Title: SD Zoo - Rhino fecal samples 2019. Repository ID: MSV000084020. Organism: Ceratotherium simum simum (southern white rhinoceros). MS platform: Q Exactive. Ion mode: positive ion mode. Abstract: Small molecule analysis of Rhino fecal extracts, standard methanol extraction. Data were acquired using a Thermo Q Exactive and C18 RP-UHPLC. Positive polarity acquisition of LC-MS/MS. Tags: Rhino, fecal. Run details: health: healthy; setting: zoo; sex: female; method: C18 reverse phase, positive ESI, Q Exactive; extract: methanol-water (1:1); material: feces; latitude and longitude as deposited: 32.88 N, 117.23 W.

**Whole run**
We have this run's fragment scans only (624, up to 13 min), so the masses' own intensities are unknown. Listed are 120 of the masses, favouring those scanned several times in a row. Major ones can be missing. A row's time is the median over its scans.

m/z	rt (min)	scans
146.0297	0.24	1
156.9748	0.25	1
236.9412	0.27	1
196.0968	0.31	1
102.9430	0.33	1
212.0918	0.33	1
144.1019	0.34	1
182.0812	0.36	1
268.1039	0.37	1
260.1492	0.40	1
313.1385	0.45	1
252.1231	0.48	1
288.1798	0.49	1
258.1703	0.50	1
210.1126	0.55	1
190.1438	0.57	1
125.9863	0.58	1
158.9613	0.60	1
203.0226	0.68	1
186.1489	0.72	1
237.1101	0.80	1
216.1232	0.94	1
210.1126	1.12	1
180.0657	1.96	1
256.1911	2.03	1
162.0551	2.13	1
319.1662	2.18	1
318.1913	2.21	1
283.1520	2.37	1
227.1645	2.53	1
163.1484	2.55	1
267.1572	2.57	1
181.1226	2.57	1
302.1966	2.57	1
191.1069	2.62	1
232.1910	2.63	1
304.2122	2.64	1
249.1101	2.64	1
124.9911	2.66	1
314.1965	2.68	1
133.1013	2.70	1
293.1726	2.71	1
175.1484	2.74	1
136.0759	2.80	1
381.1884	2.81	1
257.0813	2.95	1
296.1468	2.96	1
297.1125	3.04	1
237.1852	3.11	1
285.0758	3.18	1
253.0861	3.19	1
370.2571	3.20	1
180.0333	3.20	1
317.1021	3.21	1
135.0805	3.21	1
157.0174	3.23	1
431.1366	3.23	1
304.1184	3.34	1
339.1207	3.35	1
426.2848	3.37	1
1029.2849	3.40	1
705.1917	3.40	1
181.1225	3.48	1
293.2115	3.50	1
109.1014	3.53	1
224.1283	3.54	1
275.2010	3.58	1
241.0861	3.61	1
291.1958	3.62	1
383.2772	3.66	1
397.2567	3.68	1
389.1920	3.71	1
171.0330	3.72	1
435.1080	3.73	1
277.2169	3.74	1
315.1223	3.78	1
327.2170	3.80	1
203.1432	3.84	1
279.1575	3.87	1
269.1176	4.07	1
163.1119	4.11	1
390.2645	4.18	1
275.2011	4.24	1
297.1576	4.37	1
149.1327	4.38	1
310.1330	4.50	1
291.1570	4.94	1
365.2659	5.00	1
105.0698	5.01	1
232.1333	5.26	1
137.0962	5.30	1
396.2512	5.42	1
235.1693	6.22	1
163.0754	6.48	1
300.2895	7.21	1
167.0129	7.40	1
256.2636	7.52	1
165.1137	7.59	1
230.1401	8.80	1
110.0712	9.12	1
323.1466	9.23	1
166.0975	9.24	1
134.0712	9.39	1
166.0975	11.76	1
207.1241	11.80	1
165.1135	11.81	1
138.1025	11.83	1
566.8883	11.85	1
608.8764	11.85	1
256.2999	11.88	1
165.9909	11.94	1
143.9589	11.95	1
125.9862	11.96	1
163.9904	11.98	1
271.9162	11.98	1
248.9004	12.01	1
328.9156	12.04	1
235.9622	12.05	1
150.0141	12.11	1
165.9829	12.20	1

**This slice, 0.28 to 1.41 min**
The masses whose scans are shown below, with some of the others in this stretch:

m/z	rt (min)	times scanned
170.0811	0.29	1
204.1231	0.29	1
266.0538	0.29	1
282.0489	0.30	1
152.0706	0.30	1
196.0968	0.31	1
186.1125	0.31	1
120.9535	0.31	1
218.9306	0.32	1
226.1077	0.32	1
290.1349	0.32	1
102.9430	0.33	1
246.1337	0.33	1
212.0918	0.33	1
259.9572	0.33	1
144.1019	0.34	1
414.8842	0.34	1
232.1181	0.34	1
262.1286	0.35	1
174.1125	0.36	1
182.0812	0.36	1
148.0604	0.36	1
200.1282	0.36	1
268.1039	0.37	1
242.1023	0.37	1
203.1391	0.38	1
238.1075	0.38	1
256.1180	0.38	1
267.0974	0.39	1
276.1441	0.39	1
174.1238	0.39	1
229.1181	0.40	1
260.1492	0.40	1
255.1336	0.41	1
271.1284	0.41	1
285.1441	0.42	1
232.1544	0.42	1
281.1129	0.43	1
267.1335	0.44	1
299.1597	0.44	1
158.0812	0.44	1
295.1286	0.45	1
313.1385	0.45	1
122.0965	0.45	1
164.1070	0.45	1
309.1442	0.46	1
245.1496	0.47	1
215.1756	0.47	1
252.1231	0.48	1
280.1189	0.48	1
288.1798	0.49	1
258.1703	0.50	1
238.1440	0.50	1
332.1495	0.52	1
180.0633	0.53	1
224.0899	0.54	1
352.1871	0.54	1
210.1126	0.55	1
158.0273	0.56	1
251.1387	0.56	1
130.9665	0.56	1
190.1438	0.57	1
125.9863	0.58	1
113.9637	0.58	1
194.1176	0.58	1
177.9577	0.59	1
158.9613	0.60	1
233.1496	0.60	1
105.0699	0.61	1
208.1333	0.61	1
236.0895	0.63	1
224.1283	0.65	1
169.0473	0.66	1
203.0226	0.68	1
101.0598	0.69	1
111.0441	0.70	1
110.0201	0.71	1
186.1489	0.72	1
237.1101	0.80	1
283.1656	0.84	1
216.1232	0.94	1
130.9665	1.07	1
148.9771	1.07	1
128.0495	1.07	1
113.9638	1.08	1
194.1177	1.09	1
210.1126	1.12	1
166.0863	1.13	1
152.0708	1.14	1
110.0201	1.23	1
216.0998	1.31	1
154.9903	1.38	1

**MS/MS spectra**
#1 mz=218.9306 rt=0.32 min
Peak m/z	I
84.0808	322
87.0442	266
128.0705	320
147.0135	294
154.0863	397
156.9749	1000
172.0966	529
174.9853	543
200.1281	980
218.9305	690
No confident formula. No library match.

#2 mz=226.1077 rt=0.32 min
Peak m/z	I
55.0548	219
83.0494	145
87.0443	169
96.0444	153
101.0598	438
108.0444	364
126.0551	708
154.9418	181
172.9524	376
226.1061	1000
By mass alone: 126.0551 C6H8NO2+, 108.0444 C6H6NO+, 101.0598 C5H9O2+, 87.0443 C4H7O2+, 55.0548 C4H7+. No confident formula. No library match.

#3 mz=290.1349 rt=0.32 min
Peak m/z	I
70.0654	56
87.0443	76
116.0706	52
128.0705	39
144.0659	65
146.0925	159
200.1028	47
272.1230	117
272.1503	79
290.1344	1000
By mass alone: 146.0925 C5H12N3O2+, 144.0659 C6H10NO3+, 116.0706 C5H10NO2+, 87.0443 C4H7O2+, 70.0654 C4H8N+. Often a marker: 70.0654 (proline immonium); isomers are possible. No confident formula. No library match.

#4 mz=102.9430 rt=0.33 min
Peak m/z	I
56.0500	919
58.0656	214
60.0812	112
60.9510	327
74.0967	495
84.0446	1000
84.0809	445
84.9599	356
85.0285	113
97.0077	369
No confident formula. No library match.

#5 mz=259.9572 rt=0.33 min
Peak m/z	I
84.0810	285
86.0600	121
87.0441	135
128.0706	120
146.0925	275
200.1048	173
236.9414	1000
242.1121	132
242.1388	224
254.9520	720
No confident formula. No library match.

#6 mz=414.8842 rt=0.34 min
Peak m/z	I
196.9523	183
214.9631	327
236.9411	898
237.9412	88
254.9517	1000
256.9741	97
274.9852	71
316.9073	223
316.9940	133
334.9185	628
Likely inorganic or metal-containing ion. Estimated probability 0.80.

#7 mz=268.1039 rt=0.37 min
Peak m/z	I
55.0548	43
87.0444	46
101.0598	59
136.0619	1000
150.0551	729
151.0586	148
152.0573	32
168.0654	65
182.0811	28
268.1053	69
Precursor loses C5H8O4 to 136.0619. Likely Adenosine, Nc1ncnc2c1ncn2C1OC(CO)C(O)C1O (C10H13N5O4, [M+H]+). Estimated probability 0.75. Class: Purine nucleosides.
Candidates for C10H13N5O4 [M+H]+, with the chance of each: Adenosine, Nc1ncnc2c1ncn2C1OC(CO)C(O)C1O: 0.75; not listed: 0.25

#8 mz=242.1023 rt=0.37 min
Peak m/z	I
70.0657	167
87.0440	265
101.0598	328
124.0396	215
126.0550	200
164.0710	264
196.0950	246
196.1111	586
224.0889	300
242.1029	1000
Fragment formulas: 164.0710 C9H10NO2+, 101.0598 C5H9O2+, 87.0440 C4H7O2+. Ion C11H16NO5+, likely [M+H]+ of C11H15NO5; structure open. Estimated probability 0.76.

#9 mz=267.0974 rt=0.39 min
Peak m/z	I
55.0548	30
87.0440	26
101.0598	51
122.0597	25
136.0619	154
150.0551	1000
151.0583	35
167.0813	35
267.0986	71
Tentative formulas, best first: C12H15N2O5+ 0.69. If right, neutral C12H14N2O5, [M+H]+. Under C12H15N2O5+: assigned product ions: 150.0551 C8H8NO2+, 101.0598 C5H9O2+. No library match.

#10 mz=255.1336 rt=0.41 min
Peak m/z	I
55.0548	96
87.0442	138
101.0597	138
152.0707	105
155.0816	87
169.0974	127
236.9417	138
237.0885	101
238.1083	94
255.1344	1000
Precursor loses NH3 to 238.1083. Ion formula C12H19N2O4+; adduct and structure open. This scan alone may not settle the call. Estimated probability 0.95.

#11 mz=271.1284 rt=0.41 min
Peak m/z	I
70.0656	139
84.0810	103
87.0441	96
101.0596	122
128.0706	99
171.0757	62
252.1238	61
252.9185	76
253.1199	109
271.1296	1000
Ion C12H19N2O5+, likely [M+H]+ of C12H18N2O5; structure open. This scan alone may not settle the call. Estimated probability 0.77.

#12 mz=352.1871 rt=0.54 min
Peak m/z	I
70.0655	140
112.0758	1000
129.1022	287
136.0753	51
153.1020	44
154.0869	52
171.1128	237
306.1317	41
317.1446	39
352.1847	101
Fragment formulas: 171.1128 C8H15N2O2+, 154.0869 C8H12NO2+, 136.0753 C8H10NO+, 129.1022 C6H13N2O+, 112.0758 C6H10NO+, 70.0655 C4H8N+. Best ion formula, uncertain: C17H26N3O5+. Estimated probability 0.56.

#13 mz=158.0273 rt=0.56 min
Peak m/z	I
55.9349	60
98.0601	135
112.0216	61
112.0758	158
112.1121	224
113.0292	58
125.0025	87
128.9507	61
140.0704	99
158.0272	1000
Precursor loses CH2O2 to 112.0216. Best ion formula, uncertain: C6H8NO2S+. The call may need more than this one scan.

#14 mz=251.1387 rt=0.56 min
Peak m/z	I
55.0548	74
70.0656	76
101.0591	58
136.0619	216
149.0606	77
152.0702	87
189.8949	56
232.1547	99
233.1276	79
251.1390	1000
Precursor loses H2O to 233.1276. Best ion formula, uncertain: C13H19N2O3+. This ion alone may not settle the call.

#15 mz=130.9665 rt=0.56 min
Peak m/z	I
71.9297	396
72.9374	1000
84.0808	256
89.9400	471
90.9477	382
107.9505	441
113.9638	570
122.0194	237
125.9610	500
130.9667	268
Probably not a sample metabolite as such: iron adduct ion, FeC2H5NO2+. Estimated probability 0.97.

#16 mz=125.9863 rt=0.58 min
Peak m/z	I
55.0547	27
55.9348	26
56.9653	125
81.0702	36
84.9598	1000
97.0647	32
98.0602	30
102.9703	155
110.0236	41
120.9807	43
Probably not a sample metabolite as such: calcium adduct ion, CaC3H4NO2+. Estimated probability 0.65.

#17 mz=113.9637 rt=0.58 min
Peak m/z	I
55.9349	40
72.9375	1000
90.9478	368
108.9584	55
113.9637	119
Likely inorganic or metal-containing ion. Estimated probability 0.80.

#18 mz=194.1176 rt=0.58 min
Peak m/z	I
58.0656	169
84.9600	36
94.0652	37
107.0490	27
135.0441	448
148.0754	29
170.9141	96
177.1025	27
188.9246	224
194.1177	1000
Precursor loses C3H9N to 135.0441. Fragments: 135.0441 C8H7O2+, 58.0656 C3H8N+. [M]+ of C11H16NO2; best candidate, uncertain: (4-carboxyphenyl)methyl-trimethylazanium, C[N+](C)(C)Cc1ccc(C(=O)O)cc1. Estimated probability 0.66.
Candidates for C11H16NO2 [M]+, with the chance of each: (4-carboxyphenyl)methyl-trimethylazanium, C[N+](C)(C)Cc1ccc(C(=O)O)cc1: 0.66; (3-carboxyphenyl)methyl-trimethylazanium, C[N+](C)(C)Cc1cccc(C(=O)O)c1: 0.03; not listed: 0.31

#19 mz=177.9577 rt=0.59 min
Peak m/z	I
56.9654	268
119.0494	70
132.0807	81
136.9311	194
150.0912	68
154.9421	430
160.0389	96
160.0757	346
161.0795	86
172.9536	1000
Likely inorganic or metal-containing ion. Estimated probability 0.80.

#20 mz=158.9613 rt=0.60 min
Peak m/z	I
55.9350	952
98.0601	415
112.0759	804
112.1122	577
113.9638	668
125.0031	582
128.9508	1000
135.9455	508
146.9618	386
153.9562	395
Likely salt cluster ion. Estimated probability 0.97.

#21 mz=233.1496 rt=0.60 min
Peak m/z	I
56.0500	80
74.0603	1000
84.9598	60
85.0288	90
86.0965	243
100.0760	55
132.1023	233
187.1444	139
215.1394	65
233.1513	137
Precursor loses CH2O2 to 187.1444. Peaks explained: 132.1023 C6H14NO2+, 86.0965 C5H12N+, 74.0603 C3H8NO+. Ion C10H21N2O4+, likely [M+H]+ of C10H20N2O4; structure open. Estimated probability 0.97. Class: Carboxylic acids and derivatives.

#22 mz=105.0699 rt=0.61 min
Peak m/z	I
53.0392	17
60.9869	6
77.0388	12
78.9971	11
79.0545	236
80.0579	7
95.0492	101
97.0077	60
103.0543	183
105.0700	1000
Fragment formulas: 79.0545 C6H7+, 77.0388 C6H5+, 53.0392 C4H5+. Ion formula C8H9+; adduct and structure open.

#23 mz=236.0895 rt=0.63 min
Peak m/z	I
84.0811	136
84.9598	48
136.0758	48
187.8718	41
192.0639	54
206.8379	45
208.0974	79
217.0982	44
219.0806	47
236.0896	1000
Best ion formula, uncertain: C10H15NNaO4+. This scan alone may not settle the call.

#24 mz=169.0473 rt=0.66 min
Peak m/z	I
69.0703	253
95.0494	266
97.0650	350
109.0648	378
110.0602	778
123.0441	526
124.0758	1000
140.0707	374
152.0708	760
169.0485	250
By mass alone: 97.0650 C6H9O+, 69.0703 C5H9+. No confident formula. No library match.

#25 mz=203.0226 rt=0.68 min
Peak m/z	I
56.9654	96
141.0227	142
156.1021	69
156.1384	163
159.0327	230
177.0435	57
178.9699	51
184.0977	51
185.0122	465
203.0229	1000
Probably not a sample metabolite as such: calcium adduct ion, CaC6H11O5+. Estimated probability 0.80.

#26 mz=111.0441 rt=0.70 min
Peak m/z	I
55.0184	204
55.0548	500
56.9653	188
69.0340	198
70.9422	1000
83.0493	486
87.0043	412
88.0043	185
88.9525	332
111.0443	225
Precursor loses CO to 83.0493, C2H2O to 69.0340. Assigned product ions: 83.0493 C5H7O+, 69.0340 C4H5O+, 55.0548 C4H7+, 55.0184 C3H3O+. Ion formula C6H7O2+; adduct and structure open.

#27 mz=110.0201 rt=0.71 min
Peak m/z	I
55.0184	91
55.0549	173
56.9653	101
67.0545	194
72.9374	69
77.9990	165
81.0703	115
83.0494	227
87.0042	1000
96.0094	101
Likely inorganic or metal-containing ion. This scan alone may not settle the call. Estimated probability 0.89.

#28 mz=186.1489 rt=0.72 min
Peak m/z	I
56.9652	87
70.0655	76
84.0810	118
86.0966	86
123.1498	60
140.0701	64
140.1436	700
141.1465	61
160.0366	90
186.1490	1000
Precursor loses CH2O2 to 140.1436. Ion C10H20NO2+, likely [M+H]+ of C10H19NO2; structure open. This scan alone may not settle the call. Estimated probability 0.92.

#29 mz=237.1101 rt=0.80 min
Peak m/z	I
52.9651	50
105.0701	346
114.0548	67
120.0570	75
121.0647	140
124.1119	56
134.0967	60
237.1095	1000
By mass alone: 134.0967 C9H12N+, 121.0647 C8H9O+, 114.0548 C5H8NO2+. No confident formula. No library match.

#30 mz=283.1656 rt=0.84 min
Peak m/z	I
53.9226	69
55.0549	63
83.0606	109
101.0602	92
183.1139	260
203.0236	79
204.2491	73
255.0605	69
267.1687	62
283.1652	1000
Fragment formulas: 183.1139 C9H15N2O2+, 83.0606 C4H7N2+. Best ion formula, uncertain: C14H23N2O4+. Estimated probability 0.62.
Candidates for C14H23N2O4 [M]+, with the chance of each: Cc1n(CCCCC(=O)O)cc[n+]1CCCCC(=O)O (in silico): 0.16; not listed: 0.84

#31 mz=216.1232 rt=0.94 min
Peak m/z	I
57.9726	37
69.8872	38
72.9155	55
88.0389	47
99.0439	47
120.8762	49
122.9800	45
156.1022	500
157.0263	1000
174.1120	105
Precursor loses C2H2O to 174.1120, C2H4O2 to 156.1022. Peaks explained: 174.1120 C8H16NO3+, 156.1022 C8H14NO2+, 99.0439 C5H7O2+, 88.0389 C3H6NO2+. Best ion formula, uncertain: C10H18NO4+. Much of the strong signal is not assigned to this ion.

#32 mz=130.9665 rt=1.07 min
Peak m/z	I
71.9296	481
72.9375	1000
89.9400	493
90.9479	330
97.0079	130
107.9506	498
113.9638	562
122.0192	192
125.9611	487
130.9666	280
Likely inorganic or metal-containing ion. Estimated probability 0.80.

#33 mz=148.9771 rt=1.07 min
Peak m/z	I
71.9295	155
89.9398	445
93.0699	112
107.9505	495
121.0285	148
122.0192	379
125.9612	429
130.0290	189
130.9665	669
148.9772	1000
Likely inorganic or metal-containing ion. Estimated probability 0.80.

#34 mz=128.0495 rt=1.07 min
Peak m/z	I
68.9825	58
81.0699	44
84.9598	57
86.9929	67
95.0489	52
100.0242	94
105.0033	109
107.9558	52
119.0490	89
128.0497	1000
Best ion formula, uncertain: C9H6N+. This ion alone may not settle the call.

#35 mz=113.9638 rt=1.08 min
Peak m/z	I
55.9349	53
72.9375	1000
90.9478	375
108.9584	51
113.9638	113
Likely inorganic or metal-containing ion. Estimated probability 0.80.

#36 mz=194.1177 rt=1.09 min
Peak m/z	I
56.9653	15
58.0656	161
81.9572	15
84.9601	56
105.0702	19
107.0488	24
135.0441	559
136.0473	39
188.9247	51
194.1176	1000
Precursor loses C3H9N to 135.0441. Fragment formulas: 135.0441 C8H7O2+, 58.0656 C3H8N+. [M]+ of C11H16NO2; best candidate, uncertain: (4-carboxyphenyl)methyl-trimethylazanium, C[N+](C)(C)Cc1ccc(C(=O)O)cc1. Estimated probability 0.56.
Candidates for C11H16NO2 [M]+, with the chance of each: (4-carboxyphenyl)methyl-trimethylazanium, C[N+](C)(C)Cc1ccc(C(=O)O)cc1: 0.56; (3-carboxyphenyl)methyl-trimethylazanium, C[N+](C)(C)Cc1cccc(C(=O)O)c1: 0.06; not listed: 0.38

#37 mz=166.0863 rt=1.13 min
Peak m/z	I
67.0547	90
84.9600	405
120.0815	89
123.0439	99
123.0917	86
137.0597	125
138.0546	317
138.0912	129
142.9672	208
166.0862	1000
Precursor loses CO to 138.0912, C2H4 to 138.0546, CH2O2 to 120.0815. Fragments: 138.0912 C8H12NO+, 138.0546 C7H8NO2+. Ion C9H12NO2+, likely [M+H]+ of C9H11NO2; structure open. Estimated probability 0.94.
Candidates for C9H11NO2 [M+H]+, with the chance of each: Ethyl 3-aminobenzoate, CCOC(=O)c1cccc(N)c1: 0.16; not listed: 0.84

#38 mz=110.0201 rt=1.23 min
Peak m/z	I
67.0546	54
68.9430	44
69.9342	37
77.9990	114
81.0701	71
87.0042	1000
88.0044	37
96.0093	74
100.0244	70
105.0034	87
Likely inorganic or metal-containing ion. This scan alone may not settle the call. Estimated probability 0.89.

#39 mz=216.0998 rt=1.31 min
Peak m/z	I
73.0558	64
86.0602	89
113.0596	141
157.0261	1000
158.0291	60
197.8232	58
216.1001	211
Precursor loses C3H9N to 157.0261. Assigned product ions: 157.0261 C8H6NaO2+, 113.0596 C6H9O2+, 86.0602 C4H8NO+. Ion C11H15NNaO2+, likely [M+Na]+ of C11H15NO2; structure open. Estimated probability 0.77.

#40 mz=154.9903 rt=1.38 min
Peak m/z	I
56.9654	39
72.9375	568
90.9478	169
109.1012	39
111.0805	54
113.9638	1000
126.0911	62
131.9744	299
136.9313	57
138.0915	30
Likely inorganic or metal-containing ion. Estimated probability 0.80.

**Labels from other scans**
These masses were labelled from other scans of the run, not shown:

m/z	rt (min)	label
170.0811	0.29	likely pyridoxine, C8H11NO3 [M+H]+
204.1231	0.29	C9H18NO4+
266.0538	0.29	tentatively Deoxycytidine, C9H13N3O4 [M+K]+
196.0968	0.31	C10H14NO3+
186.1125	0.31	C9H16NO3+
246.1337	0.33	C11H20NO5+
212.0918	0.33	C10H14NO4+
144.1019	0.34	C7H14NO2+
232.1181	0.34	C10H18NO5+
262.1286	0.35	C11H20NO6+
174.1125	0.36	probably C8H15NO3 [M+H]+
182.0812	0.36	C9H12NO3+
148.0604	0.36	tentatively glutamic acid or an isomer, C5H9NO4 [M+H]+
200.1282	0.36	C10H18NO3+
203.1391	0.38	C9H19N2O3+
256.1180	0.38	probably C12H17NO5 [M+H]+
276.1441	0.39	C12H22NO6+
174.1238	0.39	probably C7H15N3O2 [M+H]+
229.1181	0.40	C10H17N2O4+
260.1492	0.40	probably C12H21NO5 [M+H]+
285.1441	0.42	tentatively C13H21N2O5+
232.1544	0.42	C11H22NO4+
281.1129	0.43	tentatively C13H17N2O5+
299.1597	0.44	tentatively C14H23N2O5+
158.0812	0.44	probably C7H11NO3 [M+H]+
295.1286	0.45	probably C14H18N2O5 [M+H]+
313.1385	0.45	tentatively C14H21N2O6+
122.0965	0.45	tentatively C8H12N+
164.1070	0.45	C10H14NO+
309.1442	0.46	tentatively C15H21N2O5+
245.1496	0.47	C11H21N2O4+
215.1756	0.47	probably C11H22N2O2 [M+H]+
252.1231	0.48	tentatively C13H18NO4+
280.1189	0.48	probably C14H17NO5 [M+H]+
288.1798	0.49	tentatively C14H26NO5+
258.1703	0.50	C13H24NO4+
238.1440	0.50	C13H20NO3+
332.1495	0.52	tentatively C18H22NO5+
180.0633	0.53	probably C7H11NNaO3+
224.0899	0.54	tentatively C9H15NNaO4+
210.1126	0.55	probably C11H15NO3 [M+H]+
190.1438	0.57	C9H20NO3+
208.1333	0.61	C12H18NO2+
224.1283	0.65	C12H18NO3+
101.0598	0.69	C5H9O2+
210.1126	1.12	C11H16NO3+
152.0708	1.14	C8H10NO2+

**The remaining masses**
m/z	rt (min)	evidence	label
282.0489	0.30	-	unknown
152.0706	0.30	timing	probably [M+H-H2O]+ of the molecule that gives 170.0811 (likely pyridoxine)
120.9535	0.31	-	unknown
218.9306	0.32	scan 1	unknown
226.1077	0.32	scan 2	unknown
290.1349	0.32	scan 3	unknown
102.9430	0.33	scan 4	unknown
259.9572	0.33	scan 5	unknown
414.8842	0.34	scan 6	probably an inorganic or metal-containing ion
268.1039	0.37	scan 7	likely Adenosine, C10H13N5O4 [M+H]+
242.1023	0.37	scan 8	probably C11H15NO5 [M+H]+
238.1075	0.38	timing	probably [M+H-H2O]+ of the molecule that gives 256.1180 (C12H17NO5)
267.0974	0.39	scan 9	unknown
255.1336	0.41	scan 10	probably C12H19N2O4+
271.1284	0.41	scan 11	probably C12H18N2O5 [M+H]+
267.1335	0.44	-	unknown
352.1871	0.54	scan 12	tentatively C17H26N3O5+
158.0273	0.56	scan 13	tentatively C6H8NO2S+
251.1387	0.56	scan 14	tentatively C13H19N2O3+
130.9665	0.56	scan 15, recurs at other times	probably an iron adduct ion (perhaps background, or a peak's tail)
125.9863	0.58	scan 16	probably a calcium adduct ion
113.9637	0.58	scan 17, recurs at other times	probably an inorganic or metal-containing ion (perhaps background, or a peak's tail)
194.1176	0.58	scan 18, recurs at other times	tentatively (4-carboxyphenyl)methyl-trimethylazanium, C11H16NO2 [M]+, usually a lab contaminant (perhaps background, or a peak's tail)
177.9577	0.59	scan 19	probably an inorganic or metal-containing ion
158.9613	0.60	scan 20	probably a salt cluster ion
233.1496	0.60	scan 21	probably C10H20N2O4 [M+H]+
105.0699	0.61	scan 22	probably C8H9+
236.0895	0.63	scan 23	tentatively C10H15NNaO4+
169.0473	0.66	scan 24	unknown
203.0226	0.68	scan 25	probably a calcium adduct ion
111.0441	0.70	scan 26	probably C6H7O2+
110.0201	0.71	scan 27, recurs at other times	probably an inorganic or metal-containing ion (perhaps background, or a peak's tail)
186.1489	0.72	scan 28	probably C10H19NO2 [M+H]+
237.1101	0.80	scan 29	unknown
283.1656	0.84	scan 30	tentatively C14H23N2O4+
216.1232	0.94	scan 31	tentatively C10H18NO4+ (the spectrum may be mixed)
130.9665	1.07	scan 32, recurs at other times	probably an inorganic or metal-containing ion (perhaps background, or a peak's tail)
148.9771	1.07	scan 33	probably an inorganic or metal-containing ion
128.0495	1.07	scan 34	tentatively C9H6N+
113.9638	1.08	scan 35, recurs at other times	probably an inorganic or metal-containing ion (perhaps background, or a peak's tail)
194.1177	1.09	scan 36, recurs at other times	tentatively (4-carboxyphenyl)methyl-trimethylazanium, C11H16NO2 [M]+, usually a lab contaminant (perhaps background, or a peak's tail)
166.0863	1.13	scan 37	probably C9H11NO2 [M+H]+
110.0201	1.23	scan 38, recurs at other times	probably an inorganic or metal-containing ion (perhaps background, or a peak's tail)
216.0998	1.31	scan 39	probably C11H15NO2 [M+Na]+
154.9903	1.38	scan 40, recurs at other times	probably an inorganic or metal-containing ion (perhaps background, or a peak's tail)

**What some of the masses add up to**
- At 0.29 min, 2 masses probably come from one molecule, likely pyridoxine (C8H11NO3): 170.0811 [M+H]+ and 152.0706 [M+H-H2O]+.
- At 0.38 min, 2 masses probably come from one molecule, C12H17NO5: 256.1180 [M+H]+ and 238.1075 [M+H-H2O]+.